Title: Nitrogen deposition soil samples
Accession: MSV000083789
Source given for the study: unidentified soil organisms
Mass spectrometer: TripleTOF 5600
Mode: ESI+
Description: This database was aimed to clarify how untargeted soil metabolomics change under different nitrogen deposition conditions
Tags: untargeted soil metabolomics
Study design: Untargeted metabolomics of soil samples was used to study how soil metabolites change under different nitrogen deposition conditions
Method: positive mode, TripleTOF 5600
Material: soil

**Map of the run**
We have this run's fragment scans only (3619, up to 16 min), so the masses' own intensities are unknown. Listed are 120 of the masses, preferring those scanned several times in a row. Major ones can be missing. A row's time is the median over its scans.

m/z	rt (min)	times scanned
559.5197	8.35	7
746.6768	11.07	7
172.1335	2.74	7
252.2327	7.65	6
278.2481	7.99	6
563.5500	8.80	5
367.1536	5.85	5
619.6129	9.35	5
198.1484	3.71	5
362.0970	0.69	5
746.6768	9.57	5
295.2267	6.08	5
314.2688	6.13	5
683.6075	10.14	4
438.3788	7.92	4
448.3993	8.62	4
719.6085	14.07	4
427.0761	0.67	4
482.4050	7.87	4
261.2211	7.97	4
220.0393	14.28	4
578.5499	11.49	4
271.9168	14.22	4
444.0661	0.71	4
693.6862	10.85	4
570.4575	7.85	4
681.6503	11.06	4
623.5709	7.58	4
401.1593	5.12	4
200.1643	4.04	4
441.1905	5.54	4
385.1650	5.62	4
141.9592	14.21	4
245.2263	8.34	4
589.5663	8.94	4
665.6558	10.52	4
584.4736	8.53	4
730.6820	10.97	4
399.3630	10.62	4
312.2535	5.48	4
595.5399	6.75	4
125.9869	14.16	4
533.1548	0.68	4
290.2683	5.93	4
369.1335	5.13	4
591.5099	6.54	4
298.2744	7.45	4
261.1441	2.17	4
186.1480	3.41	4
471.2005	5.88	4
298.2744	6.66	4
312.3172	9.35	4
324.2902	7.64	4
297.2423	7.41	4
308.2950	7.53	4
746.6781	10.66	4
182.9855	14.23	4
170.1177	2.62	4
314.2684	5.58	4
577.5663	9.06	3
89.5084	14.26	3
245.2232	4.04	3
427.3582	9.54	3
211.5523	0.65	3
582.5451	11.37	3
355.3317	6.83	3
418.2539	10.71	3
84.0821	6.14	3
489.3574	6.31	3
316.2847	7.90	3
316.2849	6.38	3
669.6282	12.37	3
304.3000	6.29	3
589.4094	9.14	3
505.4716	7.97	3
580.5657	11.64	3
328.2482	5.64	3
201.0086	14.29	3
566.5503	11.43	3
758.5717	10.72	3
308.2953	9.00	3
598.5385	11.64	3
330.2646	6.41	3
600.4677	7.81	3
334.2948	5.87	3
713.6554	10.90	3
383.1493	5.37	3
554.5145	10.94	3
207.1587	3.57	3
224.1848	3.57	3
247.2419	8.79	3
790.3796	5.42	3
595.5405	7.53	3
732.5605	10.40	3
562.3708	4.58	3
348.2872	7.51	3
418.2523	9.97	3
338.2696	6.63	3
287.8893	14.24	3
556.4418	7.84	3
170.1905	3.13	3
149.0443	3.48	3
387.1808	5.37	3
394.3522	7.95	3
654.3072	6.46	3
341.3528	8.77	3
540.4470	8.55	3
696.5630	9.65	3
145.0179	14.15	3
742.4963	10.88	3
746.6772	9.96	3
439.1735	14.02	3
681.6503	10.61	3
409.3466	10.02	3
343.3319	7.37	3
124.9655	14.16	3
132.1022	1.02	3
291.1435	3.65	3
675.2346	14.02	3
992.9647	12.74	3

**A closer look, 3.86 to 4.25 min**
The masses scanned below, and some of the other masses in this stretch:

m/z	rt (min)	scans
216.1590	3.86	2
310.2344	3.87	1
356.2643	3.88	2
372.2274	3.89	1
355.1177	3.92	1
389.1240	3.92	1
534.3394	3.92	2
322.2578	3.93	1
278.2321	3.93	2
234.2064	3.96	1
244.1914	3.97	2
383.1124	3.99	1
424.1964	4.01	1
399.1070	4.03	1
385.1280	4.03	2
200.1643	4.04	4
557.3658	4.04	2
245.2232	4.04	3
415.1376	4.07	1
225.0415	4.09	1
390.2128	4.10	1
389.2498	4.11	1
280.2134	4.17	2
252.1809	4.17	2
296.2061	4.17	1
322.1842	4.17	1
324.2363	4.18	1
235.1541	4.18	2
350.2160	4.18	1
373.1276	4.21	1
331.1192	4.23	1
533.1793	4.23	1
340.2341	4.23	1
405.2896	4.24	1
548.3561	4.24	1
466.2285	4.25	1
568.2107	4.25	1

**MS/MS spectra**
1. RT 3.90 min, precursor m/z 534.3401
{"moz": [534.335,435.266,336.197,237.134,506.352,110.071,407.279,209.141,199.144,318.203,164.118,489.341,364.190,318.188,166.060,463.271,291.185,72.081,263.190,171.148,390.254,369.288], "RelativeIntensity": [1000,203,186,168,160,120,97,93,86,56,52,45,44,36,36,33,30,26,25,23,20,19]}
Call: Small ions: 164.118 C9H14N3+, 110.071 C5H8N3+, 72.081 C4H10N+.

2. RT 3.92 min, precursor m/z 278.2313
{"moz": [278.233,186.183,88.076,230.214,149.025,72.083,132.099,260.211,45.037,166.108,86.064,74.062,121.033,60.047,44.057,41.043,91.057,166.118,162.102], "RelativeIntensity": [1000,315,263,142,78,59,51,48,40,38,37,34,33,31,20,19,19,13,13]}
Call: Best ion formula, uncertain: C14H32NO4+. This scan alone may not settle the call.

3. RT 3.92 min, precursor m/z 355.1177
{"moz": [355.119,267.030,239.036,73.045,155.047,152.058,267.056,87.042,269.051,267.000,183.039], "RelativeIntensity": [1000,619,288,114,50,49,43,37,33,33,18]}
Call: C20H19O6+; most likely C20H18O6 as [M+H]+. No structure assigned. Confidence 0.81.

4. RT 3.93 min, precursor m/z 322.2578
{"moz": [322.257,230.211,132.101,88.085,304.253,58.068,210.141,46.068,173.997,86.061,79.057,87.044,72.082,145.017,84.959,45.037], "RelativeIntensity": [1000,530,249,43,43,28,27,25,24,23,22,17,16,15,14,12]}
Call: Tentative formulas, best first: C16H36NO5+ 0.44.

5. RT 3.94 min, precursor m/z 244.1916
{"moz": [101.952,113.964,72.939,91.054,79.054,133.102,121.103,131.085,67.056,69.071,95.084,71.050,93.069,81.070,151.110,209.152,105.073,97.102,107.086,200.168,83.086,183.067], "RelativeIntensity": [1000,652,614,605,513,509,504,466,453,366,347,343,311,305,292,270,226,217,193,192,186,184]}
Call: Ion formula C13H26NO3+; adduct and structure open. This scan alone may not settle the call.

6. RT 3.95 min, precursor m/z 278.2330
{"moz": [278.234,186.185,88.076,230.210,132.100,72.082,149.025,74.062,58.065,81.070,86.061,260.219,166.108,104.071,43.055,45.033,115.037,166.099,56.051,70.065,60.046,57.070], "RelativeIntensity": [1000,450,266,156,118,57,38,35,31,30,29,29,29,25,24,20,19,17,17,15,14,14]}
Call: C14H32NO4+; most likely C14H31NO4 as [M+H]+. No structure assigned. Confidence 0.90.
Candidates for C14H31NO4 [M+H]+, with the chance of each:
CCCCCCCC[N+]([O-])(CCO)CCOCCO (in silico), p=0.18
3-[2,3-dihydroxypropyl(octyl)amino]propane-1,2-diol, CCCCCCCCN(CC(O)CO)CC(O)CO, p=0.04
none of these, p=0.78
Peak assignments:
43.055: C3H7+
45.033: C2H5O+
58.065: C3H8N+
72.082: C4H10N+
81.070: C6H9+
88.076: C4H10NO+
104.071: C4H10NO2+
166.108: C6H16NO4+
186.185: C11H24NO+ (loss of C3H8O3)
278.234: precursor

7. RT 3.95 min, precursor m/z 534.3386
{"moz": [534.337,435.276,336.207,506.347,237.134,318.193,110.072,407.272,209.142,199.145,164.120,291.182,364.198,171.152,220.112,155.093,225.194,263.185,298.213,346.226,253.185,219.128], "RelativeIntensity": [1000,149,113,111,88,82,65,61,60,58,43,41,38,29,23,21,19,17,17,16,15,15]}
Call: C26H44N7O5+; most likely C26H43N7O5 as [M+H]+. No structure assigned. Confidence 0.88.
Candidates for C26H43N7O5 [M+H]+, with the chance of each:
CC(C)C1NC(=O)C(Cc2cnc[nH]2)NC(=O)C(C(C)C)NC(=O)C(C(C)C)NC(=O)C(C(C)C)NC1=O (in silico), p=0.22
none of these, p=0.78
Peak assignments:
110.072: C5H8N3+
155.093: C6H11N4O+
164.120: C11H16O+•
199.145: C10H19N2O2+
209.142: C12H19NO2+•
220.112: C16H14N+
237.134: C11H17N4O2+
263.185: C13H27O5+
291.182: C15H23N4O2+
298.213: C15H28N3O3+
318.193: C16H24N5O2+
336.207: C18H28N2O4+•
364.198: C17H26N5O4+
506.347: C25H44N7O4+ (loss of CO)
534.337: precursor

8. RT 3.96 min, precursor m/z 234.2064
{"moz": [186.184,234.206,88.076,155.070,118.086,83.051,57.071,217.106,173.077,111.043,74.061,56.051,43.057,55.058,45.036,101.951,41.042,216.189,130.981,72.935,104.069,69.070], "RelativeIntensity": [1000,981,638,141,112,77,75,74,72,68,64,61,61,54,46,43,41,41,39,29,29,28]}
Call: Ion formula C12H28NO3+; adduct and structure open. This scan alone may not settle the call.

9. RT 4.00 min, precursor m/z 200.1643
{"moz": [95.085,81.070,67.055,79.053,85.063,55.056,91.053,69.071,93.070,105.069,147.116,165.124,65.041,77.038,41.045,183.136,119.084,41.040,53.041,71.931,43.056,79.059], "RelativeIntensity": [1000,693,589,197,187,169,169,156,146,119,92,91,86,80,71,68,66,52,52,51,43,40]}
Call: Ion formula C11H22NO2+; adduct and structure open. Confidence 0.98.
Peak assignments:
41.040: C3H5+
67.055: C5H7+
77.038: C6H5+
81.070: C6H9+
93.070: C7H9+
95.085: C7H11+
105.069: C8H9+
147.116: C11H15+ (loss of 2 H2O + NH3)

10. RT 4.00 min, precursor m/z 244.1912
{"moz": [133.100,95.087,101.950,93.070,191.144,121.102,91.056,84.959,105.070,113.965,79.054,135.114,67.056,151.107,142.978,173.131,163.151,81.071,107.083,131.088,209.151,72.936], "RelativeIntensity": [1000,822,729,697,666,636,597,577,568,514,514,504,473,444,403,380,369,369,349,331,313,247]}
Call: Ion formula C13H26NO3+; adduct and structure open. This scan alone may not settle the call. Much of the strong signal is not assigned to this ion.

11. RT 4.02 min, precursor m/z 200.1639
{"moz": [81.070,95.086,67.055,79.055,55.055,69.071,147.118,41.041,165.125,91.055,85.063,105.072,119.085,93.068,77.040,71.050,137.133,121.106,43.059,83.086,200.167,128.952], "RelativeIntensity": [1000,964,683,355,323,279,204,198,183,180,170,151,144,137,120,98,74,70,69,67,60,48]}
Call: Ion formula C11H22NO2+; adduct and structure open. Confidence 0.98.
Peak assignments:
55.055: C4H7+
67.055: C5H7+
77.040: C6H5+
79.055: C6H7+
81.070: C6H9+
83.086: C6H11+
91.055: C7H7+
95.086: C7H11+
119.085: C9H11+
137.133: C10H17+ (loss of CH5NO2)
200.167: precursor

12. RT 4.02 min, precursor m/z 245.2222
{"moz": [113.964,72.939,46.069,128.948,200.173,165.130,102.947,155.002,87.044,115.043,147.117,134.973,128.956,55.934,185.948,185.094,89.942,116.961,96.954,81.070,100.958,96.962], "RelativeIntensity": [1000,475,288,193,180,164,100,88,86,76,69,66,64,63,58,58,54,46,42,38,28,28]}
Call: Small ions: 87.044 C4H7O2+.

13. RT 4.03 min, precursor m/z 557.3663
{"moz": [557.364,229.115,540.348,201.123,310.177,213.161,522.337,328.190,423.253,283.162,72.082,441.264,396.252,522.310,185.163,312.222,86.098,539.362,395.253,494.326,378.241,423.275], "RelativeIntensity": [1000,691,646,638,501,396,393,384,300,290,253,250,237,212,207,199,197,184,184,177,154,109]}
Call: Best ion formula, uncertain: C26H49N6O7+. Confidence 0.60.
Candidates for C26H48N6O7 [M+H]+, with the chance of each:
CCCC(N)C(=O)NC(CCC(=O)O)C(=O)NC(C(=O)NC(C(=O)NC(CC(C)C)C(N)=O)C(C)C)C(C)C (in silico), p=0.11
none of these, p=0.89
Peak assignments:
201.123: C9H17N2O3+
213.161: C11H21N2O2+
229.115: C5H17N4O6+
283.162: C9H23N4O6+
310.177: C15H24N3O4+
328.190: C17H28O6+•
423.253: C25H33N3O3+•
441.264: C23H33N6O3+
557.364: precursor

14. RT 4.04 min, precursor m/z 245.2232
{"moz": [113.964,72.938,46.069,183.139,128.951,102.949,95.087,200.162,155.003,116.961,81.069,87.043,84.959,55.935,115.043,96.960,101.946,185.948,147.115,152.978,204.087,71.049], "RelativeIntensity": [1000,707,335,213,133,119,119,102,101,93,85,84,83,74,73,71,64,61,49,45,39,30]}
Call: Small ions: 95.087 C7H11+, 87.043 C4H7O2+, 81.069 C6H9+.

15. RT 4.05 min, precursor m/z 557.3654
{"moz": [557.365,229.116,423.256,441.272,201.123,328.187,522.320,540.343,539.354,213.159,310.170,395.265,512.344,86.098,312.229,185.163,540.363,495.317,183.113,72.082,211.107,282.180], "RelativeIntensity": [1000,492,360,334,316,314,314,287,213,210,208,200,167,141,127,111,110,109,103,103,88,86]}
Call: Best ion formula, uncertain: C26H49N6O7+. Confidence 0.51.
Peak assignments:
72.082: C4H10N+
86.098: C5H12N+
183.113: C9H15N2O2+
201.123: C9H17N2O3+
211.107: C10H15N2O3+
229.116: C8H15N5O3+•
312.229: C16H30N3O3+
328.187: C15H26N3O5+
395.265: C20H35N4O4+
423.256: C16H35N6O7+
441.272: C21H37N4O6+
495.317: C25H43N4O6+ (loss of CH6N2O)
512.344: C25H46N5O6+ (loss of CH3NO)
539.354: C26H47N6O6+ (loss of H2O)
540.343: C26H46N5O7+ (loss of NH3)
540.363: C26H48N6O6+•
557.365: precursor

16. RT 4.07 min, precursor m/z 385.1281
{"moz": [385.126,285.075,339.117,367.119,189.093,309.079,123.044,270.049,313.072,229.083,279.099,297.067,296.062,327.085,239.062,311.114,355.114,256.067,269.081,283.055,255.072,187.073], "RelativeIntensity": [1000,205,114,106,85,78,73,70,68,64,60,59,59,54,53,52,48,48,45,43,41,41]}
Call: Precursor loses H2O to 367.119.

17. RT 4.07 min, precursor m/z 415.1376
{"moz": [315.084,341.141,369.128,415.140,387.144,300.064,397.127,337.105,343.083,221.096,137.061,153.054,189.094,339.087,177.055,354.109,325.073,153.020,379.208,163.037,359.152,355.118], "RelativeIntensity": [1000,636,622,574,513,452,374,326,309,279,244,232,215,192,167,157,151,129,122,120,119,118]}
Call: C22H23O8+; most likely C22H22O8 as [M+H]+. No structure assigned. Confidence 0.74.
Candidates for C22H22O8 [M+H]+, with the chance of each:
Volubinol, COc1cc2c(cc1O)OCC1Oc3c(ccc4c3CC(C(C)CO)O4)C(=O)C21O, p=0.19
none of these, p=0.81
Peak assignments:
137.061: C8H9O2+
153.054: C8H9O3+
177.055: C10H9O3+
221.096: C16H13O+
300.064: C16H12O6+•
325.073: C18H13O6+ (loss of C4H10O2)
337.105: C20H17O5+ (loss of C2H6O3)
339.087: C19H15O6+ (loss of C3H8O2)
341.141: C20H21O5+ (loss of C2H2O3)
343.083: C18H15O7+ (loss of C4H8O)
354.109: C20H18O6+•
355.118: C20H19O6+ (loss of C2H4O2)
387.144: C21H23O7+ (loss of CO)
397.127: C22H21O7+ (loss of H2O)
415.140: precursor

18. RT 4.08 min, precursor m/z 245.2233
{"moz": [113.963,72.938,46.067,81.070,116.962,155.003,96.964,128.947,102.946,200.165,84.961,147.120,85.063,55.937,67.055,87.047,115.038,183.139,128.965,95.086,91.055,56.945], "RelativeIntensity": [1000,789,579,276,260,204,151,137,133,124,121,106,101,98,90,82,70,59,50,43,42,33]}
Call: Precursor loses C2H7N to 200.165. Small ions: 81.070 C6H9+, 67.055 C5H7+.

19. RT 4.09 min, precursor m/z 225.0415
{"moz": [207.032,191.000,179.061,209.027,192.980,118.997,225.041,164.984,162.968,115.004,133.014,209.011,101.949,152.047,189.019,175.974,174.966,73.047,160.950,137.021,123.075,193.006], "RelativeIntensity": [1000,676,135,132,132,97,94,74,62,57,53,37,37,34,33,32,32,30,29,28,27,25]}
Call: Likely siloxane background ion. Confidence 0.95.

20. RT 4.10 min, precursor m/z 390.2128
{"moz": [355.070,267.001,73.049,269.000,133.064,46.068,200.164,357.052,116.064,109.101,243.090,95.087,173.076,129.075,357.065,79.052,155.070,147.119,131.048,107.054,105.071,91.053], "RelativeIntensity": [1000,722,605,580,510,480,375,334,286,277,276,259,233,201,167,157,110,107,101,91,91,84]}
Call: Small ions: 109.101 C8H13+, 105.071 C8H9+.

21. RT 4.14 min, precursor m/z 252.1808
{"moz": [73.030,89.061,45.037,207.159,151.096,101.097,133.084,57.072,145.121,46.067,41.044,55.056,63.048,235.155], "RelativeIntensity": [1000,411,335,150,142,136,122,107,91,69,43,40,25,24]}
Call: Ion formula C11H26NO5+; adduct and structure open. Another ion of the same compound would help confirm this. Much of the strong signal is not assigned to this ion.

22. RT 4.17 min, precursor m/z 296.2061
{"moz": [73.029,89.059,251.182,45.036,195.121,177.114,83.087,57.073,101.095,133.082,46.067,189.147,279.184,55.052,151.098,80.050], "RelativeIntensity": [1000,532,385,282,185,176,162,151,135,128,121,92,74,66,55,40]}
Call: Small ions: 89.059 C4H9O2+, 83.087 C6H11+, 73.029 C3H5O2+.

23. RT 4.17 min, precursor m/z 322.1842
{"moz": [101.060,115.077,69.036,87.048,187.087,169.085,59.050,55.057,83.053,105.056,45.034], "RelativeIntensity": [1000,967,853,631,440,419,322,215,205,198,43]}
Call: Small ions: 115.077 C6H11O2+, 59.050 C3H7O+.

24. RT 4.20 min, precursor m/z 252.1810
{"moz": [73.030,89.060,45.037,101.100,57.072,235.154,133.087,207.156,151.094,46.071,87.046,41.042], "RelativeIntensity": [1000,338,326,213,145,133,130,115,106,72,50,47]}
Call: Ion formula C11H26NO5+; adduct and structure open. Another ion of the same compound would help confirm this.

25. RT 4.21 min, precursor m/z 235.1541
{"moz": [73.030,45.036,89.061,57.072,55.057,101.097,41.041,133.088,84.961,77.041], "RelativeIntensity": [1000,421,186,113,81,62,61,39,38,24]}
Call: Best ion formula, uncertain: C11H23O5+. Another ion of the same compound would help confirm this. Much of the strong signal is not assigned to this ion.

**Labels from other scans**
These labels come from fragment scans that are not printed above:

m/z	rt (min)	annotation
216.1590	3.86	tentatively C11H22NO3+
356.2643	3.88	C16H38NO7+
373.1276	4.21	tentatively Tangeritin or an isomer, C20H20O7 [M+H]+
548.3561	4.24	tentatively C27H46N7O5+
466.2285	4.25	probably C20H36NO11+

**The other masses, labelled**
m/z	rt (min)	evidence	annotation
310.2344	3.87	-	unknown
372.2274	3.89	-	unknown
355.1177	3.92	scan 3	probably C20H18O6 [M+H]+
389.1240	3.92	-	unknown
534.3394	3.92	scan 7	probably C26H43N7O5 [M+H]+
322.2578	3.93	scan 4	unknown
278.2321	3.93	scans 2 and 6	probably C14H31NO4 [M+H]+
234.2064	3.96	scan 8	probably C12H28NO3+
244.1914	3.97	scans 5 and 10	probably C13H26NO3+
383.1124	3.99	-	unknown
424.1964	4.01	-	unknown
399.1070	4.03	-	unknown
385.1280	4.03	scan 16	unknown
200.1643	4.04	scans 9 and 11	C11H22NO2+
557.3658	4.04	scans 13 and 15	tentatively C26H49N6O7+
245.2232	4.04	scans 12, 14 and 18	unknown
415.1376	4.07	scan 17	probably C22H22O8 [M+H]+
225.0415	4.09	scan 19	probably a siloxane background ion
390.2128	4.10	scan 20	unknown
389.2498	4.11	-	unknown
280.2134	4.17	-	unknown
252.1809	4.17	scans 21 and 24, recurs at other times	probably C11H26NO5+ (the spectrum may be mixed) (perhaps background, or a peak's tail)
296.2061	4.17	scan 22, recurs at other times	unknown (perhaps background, or a peak's tail)
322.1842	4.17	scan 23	unknown
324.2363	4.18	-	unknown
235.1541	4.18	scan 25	tentatively C11H23O5+ (the spectrum may be mixed)
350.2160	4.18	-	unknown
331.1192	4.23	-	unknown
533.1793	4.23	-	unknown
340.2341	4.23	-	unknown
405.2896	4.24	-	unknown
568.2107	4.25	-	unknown